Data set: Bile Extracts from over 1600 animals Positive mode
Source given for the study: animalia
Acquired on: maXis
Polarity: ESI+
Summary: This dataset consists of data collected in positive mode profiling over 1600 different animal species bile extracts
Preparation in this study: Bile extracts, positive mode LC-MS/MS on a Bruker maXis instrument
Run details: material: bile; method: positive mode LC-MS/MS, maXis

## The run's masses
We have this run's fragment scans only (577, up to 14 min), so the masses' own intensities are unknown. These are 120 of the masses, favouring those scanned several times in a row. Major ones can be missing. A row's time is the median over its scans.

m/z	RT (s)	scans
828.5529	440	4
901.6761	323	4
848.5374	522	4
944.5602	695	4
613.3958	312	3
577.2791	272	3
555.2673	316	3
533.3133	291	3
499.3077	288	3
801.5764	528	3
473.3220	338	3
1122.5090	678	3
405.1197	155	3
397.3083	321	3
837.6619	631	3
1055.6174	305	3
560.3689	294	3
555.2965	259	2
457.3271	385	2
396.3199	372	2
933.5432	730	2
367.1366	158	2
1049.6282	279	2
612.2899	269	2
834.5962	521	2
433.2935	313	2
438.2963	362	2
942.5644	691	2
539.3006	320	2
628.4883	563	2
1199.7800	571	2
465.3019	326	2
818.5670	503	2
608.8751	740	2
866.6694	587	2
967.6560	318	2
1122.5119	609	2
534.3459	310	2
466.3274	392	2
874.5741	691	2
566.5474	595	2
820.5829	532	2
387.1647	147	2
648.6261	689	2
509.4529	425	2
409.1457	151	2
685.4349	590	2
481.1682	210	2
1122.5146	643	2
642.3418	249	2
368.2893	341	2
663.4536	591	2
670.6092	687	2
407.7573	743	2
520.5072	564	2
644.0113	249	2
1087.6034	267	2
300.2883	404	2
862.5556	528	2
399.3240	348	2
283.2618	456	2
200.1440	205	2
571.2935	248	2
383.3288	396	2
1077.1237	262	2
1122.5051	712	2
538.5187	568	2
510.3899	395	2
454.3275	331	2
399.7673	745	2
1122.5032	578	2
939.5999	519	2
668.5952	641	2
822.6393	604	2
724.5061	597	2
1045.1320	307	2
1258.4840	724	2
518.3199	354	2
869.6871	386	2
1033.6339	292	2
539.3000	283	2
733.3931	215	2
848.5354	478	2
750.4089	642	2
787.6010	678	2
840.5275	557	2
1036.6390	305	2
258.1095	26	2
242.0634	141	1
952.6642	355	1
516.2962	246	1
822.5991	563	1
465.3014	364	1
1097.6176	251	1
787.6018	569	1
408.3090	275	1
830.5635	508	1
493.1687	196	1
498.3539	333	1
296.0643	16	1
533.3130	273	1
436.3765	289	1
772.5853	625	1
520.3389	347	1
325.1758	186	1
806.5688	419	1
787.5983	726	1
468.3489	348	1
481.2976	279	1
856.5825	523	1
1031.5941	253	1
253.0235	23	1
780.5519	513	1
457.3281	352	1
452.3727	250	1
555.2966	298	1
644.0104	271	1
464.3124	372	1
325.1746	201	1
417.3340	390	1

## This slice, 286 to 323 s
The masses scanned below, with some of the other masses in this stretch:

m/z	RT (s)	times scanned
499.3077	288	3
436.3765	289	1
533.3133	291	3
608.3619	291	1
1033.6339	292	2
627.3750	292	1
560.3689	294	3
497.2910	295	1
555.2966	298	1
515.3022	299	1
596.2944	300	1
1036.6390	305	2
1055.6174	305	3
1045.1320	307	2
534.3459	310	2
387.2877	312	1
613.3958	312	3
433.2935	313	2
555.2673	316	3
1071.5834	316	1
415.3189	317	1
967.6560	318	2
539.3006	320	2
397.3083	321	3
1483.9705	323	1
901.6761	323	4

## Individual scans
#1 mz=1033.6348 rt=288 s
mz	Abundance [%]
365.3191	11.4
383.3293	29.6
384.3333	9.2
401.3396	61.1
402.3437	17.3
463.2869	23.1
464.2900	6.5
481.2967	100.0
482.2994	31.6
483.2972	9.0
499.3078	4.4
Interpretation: Best ion formula, uncertain: C54H97O14S2+. (p = 0.83).
Peak formulas, by exact mass: 401.3396: C27H45O2+; 383.3293: C27H43O+; 365.3191: C27H41+

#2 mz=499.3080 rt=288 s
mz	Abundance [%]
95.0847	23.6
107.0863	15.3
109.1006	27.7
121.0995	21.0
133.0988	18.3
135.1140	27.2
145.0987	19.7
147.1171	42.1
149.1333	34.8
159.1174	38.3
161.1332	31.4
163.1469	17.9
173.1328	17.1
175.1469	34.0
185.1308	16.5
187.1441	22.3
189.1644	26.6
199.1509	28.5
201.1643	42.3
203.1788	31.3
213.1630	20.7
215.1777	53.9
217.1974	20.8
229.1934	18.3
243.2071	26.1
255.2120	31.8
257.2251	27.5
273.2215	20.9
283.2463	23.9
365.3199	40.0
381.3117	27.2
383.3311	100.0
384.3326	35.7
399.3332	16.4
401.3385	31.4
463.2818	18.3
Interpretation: Level 3: related to the [M+H-2H2O]+ ion of a known compound, CC(CCCC(C)(O)COS(=O)(=O)O)C1CCC2C3C(O)CC4CC(O)CCC4(C)C3CC(O)C12C, with +H2 (+2.0157 Da). That gives C27H47O6S+. The formula is firmer than the structure.
Peak formulas, by exact mass: 401.3385: C27H45O2+ loss of H2O4S; 383.3311: C24H47OS+; 283.2463: C18H35S+; 273.2215: C19H29O+; 257.2251: C19H29+; 229.1934: C17H25+; 217.1974: C13H29S+; 215.1777: C16H23+; 213.1630: C16H21+; 203.1788: C15H23+; 201.1643: C15H21+; 199.1509: C12H23S+; 189.1644: C14H21+; 185.1308: C14H17+; 175.1469: C13H19+; 173.1328: C13H17+; 163.1469: C12H19+; 161.1332: C12H17+; 159.1174: C12H15+; 149.1333: C11H17+; 147.1171: C11H15+; 109.1006: C8H13+; 107.0863: C8H11+

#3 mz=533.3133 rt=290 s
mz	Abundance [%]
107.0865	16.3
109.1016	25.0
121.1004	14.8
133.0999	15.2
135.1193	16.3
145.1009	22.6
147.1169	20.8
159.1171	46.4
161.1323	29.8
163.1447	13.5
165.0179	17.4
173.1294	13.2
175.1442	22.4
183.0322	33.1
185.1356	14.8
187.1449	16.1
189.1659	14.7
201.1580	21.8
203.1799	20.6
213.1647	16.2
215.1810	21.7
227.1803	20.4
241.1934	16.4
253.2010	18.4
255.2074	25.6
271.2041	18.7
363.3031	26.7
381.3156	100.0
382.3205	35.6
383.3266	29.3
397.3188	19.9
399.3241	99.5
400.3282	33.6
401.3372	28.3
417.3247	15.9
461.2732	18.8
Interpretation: [M+H]+ of C27H48O8S: CC(CCCC(C)(O)COS(=O)(=O)O)C1CCC2C3C(O)CC4CC(O)CCC4(C)C3CC(O)C12C, or an isomer much like it. (p = 0.92). Likely class: Steroids and steroid derivatives.
Peak formulas, by exact mass: 461.2732: C27H41O4S+; 381.3156: C24H45OS+; 271.2041: C19H27O+; 241.1934: C18H25+; 227.1803: C17H23+; 215.1810: C13H27S+; 213.1647: C16H21+; 203.1799: C15H23+; 189.1659: C11H25S+; 185.1356: C11H21S+; 183.0322: C5H11O5S+; 165.0179: C8H5O4+; 161.1323: C12H17+; 159.1171: C12H15+; 147.1169: C11H15+; 145.1009: C11H13+; 133.0999: C10H13+; 121.1004: C9H13+; 109.1016: C8H13+; 107.0865: C8H11+

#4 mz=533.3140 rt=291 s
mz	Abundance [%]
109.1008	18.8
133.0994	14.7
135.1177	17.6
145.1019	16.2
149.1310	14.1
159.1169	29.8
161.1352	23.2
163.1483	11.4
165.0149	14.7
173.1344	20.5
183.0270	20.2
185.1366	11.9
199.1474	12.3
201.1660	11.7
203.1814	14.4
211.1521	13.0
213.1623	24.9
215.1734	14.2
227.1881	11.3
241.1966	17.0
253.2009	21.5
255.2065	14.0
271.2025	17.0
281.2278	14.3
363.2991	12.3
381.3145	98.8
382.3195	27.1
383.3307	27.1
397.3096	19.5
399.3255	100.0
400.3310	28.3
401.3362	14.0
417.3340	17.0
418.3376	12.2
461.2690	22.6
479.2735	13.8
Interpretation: Ion formula C27H49O8S+; adduct and structure open.

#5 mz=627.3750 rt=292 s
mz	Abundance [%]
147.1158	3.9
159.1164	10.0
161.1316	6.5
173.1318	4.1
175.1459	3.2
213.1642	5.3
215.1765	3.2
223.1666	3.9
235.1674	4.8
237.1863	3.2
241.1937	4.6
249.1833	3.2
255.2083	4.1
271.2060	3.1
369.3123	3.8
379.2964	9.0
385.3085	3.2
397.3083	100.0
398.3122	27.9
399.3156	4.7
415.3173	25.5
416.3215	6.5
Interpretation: Level 3: related to the [M+H]+ ion of Cholic acid glucuronide, CC(CCC(=O)O)C1CCC2C3C(O)CC4CC(OC5OC(C(=O)O)C(O)C(O)C5O)CCC4(C)C3CC(O)C12C, with +C3H6 (+42.0470 Da). Ion C33H55O11+, neutral C33H54O11. The scaffold is a hypothesis.
Peak formulas, by exact mass: 415.3173: C27H43O3+; 397.3083: C27H41O2+; 249.1833: C16H25O2+; 241.1937: C18H25+; 235.1674: C15H23O2+; 213.1642: C16H21+; 173.1318: C13H17+; 161.1316: C12H17+; 159.1164: C12H15+; 147.1158: C11H15+

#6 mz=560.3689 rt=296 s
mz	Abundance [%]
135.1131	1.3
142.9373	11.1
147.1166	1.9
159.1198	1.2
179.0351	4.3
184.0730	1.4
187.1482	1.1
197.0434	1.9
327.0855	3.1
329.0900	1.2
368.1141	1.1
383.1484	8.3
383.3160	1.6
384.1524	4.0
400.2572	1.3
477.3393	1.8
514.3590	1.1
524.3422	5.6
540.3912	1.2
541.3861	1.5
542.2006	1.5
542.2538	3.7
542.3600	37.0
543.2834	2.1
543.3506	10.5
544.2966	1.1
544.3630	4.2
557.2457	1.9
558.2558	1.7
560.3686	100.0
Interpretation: Best ion formula, uncertain: C31H50N3O6+.

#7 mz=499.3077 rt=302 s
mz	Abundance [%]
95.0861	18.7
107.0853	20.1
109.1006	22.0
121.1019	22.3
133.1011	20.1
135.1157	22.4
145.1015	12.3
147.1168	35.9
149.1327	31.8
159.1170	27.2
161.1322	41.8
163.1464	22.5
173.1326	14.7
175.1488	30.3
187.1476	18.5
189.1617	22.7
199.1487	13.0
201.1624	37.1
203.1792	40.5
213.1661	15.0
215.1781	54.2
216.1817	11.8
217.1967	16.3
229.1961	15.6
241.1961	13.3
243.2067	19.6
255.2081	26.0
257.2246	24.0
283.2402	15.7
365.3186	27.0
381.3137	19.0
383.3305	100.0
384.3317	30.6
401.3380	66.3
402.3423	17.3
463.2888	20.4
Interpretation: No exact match. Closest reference: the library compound, CC(CCCC(C)(O)COS(=O)(=O)O)C1CCC2C3C(O)CC4CC(O)CCC4(C)C3CC(O)C12C ([M+H-2H2O]+ 497.2931), shifted by +2.0157 (+H2). That gives C27H47O6S+. The scaffold is a hypothesis.
Peak formulas, by exact mass: 463.2888: C27H43O4S+ loss of 2 H2O; 401.3380: C27H45O2+ loss of H2O4S; 283.2402: C21H31+; 257.2246: C19H29+; 241.1961: C18H25+; 229.1961: C17H25+; 217.1967: C13H29S+; 215.1781: C16H23+; 213.1661: C13H25S+; 203.1792: C15H23+; 201.1624: C15H21+; 199.1487: C15H19+; 187.1476: C14H19+; 175.1488: C13H19+; 173.1326: C13H17+; 161.1322: C12H17+; 159.1170: C12H15+; 149.1327: C11H17+; 147.1168: C11H15+; 145.1015: C11H13+; 135.1157: C10H15+; 133.1011: C10H13+; 121.1019: C9H13+; 109.1006: C8H13+; 107.0853: C8H11+

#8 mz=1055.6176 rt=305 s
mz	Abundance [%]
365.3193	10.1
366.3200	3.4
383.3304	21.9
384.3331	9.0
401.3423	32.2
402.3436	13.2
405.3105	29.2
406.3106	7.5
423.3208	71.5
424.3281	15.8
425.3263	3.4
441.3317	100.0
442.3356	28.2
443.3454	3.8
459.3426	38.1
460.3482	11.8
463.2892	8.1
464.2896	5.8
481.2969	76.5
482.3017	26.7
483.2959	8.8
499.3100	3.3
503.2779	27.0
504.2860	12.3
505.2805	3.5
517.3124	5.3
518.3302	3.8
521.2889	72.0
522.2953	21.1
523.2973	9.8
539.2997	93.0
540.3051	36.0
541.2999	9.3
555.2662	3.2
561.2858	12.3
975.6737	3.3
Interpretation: Best ion formula, uncertain: C54H96NaO14S2+. (p = 0.69).
Peak formulas, by exact mass: 459.3426: C27H48NaO4+; 441.3317: C27H46NaO3+; 424.3281: C27H45NaO2+•; 423.3208: C27H44NaO2+; 405.3105: C27H42NaO+

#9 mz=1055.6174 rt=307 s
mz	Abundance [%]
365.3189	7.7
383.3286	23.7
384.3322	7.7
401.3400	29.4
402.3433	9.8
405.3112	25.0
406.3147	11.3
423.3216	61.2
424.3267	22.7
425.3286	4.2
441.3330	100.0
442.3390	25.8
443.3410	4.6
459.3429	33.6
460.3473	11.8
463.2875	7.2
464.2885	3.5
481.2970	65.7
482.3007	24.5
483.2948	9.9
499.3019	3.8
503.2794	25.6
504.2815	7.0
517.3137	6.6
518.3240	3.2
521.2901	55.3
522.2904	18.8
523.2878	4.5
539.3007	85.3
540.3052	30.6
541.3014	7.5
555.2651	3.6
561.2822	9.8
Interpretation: Best ion formula, uncertain: C54H96NaO14S2+. (p = 0.69).
Peak formulas, by exact mass: 423.3216: C27H44NaO2+; 405.3112: C27H42NaO+

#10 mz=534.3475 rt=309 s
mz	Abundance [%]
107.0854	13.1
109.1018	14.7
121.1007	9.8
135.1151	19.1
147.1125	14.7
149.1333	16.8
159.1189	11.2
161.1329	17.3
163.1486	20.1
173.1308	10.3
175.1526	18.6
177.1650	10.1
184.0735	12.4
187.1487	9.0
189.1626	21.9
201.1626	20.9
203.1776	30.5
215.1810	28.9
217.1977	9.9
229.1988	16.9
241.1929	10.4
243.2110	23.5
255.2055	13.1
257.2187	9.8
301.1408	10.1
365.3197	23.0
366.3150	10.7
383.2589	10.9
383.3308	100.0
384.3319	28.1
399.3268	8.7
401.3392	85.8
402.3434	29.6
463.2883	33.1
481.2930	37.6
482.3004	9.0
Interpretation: C27H52NO7S+; most likely C27H48O7S as [M+NH4]+. No structure assigned. This scan alone may not settle the call. (p = 0.81).
Peak formulas, by exact mass: 463.2883: C27H43O4S+; 399.3268: C24H47O2S+; 383.3308: C24H47OS+; 366.3150: C26H40N+; 243.2110: C18H27+; 241.1929: C18H25+; 229.1988: C14H29S+; 217.1977: C13H29S+; 215.1810: C13H27S+; 203.1776: C15H23+; 201.1626: C15H21+; 189.1626: C14H21+; 187.1487: C14H19+; 163.1486: C12H19+; 161.1329: C12H17+; 159.1189: C9H19S+; 149.1333: C11H17+; 121.1007: C9H13+; 109.1018: C8H13+; 107.0854: C8H11+

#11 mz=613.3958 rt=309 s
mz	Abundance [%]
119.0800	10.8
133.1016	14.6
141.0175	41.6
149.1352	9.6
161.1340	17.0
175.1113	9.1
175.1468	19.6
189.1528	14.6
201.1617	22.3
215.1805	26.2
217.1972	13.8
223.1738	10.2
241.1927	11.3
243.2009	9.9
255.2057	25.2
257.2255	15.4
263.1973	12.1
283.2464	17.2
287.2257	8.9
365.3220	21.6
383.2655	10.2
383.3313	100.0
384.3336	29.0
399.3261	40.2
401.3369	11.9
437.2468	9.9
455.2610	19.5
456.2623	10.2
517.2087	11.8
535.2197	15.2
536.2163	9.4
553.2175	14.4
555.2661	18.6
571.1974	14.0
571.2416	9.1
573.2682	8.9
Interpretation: Best ion formula, uncertain: C33H57O10+.

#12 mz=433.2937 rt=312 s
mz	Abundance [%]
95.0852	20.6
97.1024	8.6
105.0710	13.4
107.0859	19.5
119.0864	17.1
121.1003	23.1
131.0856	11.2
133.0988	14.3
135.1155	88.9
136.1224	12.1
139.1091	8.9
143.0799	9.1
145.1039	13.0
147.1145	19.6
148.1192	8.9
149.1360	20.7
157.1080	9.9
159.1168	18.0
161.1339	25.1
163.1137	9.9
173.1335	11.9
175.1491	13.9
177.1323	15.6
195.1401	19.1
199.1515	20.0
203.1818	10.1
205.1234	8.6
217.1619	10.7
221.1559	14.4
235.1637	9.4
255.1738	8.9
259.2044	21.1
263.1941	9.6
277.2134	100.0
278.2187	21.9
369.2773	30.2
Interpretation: Best ion formula, uncertain: C26H41O5+.

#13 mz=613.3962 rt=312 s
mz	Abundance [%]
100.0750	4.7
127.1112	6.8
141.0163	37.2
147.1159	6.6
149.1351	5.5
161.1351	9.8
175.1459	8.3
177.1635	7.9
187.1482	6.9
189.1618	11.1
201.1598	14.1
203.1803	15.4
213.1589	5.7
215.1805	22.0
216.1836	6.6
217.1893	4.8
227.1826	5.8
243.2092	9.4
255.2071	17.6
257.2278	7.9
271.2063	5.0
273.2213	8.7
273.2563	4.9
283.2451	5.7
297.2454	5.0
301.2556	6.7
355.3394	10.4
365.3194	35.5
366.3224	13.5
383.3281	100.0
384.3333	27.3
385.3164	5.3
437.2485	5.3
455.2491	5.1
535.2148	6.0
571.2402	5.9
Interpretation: Best ion formula, uncertain: C33H57O10+. This scan alone may not settle the call.

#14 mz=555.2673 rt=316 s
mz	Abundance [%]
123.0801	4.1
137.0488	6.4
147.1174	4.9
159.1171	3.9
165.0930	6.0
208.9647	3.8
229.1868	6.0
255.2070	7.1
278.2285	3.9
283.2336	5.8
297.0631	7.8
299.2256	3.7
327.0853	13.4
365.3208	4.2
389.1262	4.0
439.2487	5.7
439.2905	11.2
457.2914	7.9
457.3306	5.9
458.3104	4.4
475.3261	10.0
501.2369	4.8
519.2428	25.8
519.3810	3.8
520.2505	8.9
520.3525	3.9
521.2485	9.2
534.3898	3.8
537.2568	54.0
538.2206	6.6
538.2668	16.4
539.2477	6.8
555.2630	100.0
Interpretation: Neutral losses: H2O to 537.2568, H3PO4 to 457.2914. Low-mass fragments fit 159.1171 C12H15+, 147.1174 C11H15+. Formula: undetermined. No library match.

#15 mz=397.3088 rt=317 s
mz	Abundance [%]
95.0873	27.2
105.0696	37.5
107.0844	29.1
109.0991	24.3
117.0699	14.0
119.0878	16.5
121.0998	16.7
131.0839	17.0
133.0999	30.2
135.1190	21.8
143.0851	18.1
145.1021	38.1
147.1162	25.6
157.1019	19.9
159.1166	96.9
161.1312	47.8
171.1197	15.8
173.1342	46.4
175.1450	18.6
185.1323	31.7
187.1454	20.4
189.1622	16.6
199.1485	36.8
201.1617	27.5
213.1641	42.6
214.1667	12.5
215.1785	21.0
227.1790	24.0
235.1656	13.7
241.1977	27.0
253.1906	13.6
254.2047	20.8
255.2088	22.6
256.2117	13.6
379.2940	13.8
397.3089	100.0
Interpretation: C27H41O2+; most likely C27H44O4 as [M+H-2H2O]+. No structure assigned. (p = 0.76).
Peak formulas, by exact mass: 397.3089: C27H41O2+ precursor; 255.2088: C19H27+; 227.1790: C17H23+; 215.1785: C16H23+; 213.1641: C16H21+; 199.1485: C15H19+; 189.1622: C14H21+; 185.1323: C14H17+; 161.1312: C12H17+; 159.1166: C12H15+; 157.1019: C12H13+; 147.1162: C11H15+; 145.1021: C11H13+; 143.0851: C11H11+; 133.0999: C10H13+; 121.0998: C9H13+; 117.0699: C9H9+; 107.0844: C8H11+; 105.0696: C8H9+

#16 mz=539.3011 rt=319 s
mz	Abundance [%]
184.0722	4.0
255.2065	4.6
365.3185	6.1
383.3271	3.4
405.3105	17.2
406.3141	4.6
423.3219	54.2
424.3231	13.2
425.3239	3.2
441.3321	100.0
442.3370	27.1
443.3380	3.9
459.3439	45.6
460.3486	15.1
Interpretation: C27H48NaO7S+; most likely C27H48O7S as [M+Na]+. No structure assigned. (p = 0.97). Likely class: Steroids and steroid derivatives.
Peak formulas, by exact mass: 459.3439: C27H48NaO4+ loss of SO3; 441.3321: C27H46NaO3+ loss of H2O4S
Candidates for C27H48O7S [M+Na]+, with the chance of each: CC(C)C(CCC(C)C1CC(O)C2C3CC(O)C4CC(O)CCC4(C)C3CCC12C)OS(=O)(=O)O: 7%; CC(C)C(CCC(C)C1CCC2C3C(O)CC4CC(O)CCC4(C)C3CC(O)C12C)OS(=O)(=O)O (in silico): 3%; other: 90%

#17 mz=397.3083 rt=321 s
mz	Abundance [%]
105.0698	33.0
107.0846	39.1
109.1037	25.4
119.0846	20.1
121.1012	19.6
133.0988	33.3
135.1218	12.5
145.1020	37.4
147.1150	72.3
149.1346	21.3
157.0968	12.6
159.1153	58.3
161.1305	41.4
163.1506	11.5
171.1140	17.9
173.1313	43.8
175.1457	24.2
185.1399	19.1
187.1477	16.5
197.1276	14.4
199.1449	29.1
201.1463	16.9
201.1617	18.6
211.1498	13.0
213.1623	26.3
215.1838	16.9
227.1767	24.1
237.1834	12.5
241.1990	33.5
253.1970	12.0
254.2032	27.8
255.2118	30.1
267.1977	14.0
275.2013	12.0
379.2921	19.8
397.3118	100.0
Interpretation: Ion formula C27H41O2+; adduct and structure open.

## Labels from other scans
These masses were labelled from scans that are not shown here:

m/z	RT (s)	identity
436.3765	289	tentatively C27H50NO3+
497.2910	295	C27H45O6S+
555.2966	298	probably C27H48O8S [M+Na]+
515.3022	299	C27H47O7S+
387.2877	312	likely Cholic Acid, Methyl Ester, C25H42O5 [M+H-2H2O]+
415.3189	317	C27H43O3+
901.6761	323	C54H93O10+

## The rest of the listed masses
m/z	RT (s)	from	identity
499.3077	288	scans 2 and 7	C27H47O6S+
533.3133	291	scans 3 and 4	CC(CCCC(C)(O)COS(=O)(=O)O)C1CCC2C3C(O)CC4CC(O)CCC4(C)C3CC(O)C12C or an isomer, C27H48O8S [M+H]+
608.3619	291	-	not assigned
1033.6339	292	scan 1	tentatively C54H97O14S2+
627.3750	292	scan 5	probably C33H54O11 [M+H]+
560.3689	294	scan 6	tentatively C31H50N3O6+
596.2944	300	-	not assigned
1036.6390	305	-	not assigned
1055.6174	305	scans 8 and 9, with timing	probably [2M+Na]+ of the molecule that gives 534.3459 (C27H48O7S)
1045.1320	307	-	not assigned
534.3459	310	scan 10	probably C27H48O7S [M+NH4]+
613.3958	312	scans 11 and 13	tentatively C33H57O10+
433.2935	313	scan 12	tentatively C26H41O5+
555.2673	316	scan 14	not assigned
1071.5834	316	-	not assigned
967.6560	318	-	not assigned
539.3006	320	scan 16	probably C27H48O7S [M+Na]+
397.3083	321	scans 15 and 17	probably C27H44O4 [M+H-2H2O]+
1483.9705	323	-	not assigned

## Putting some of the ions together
- At 310 s, 2 masses probably come from one molecule, C27H48O7S: 534.3459 [M+NH4]+ and 1055.6174 [2M+Na]+.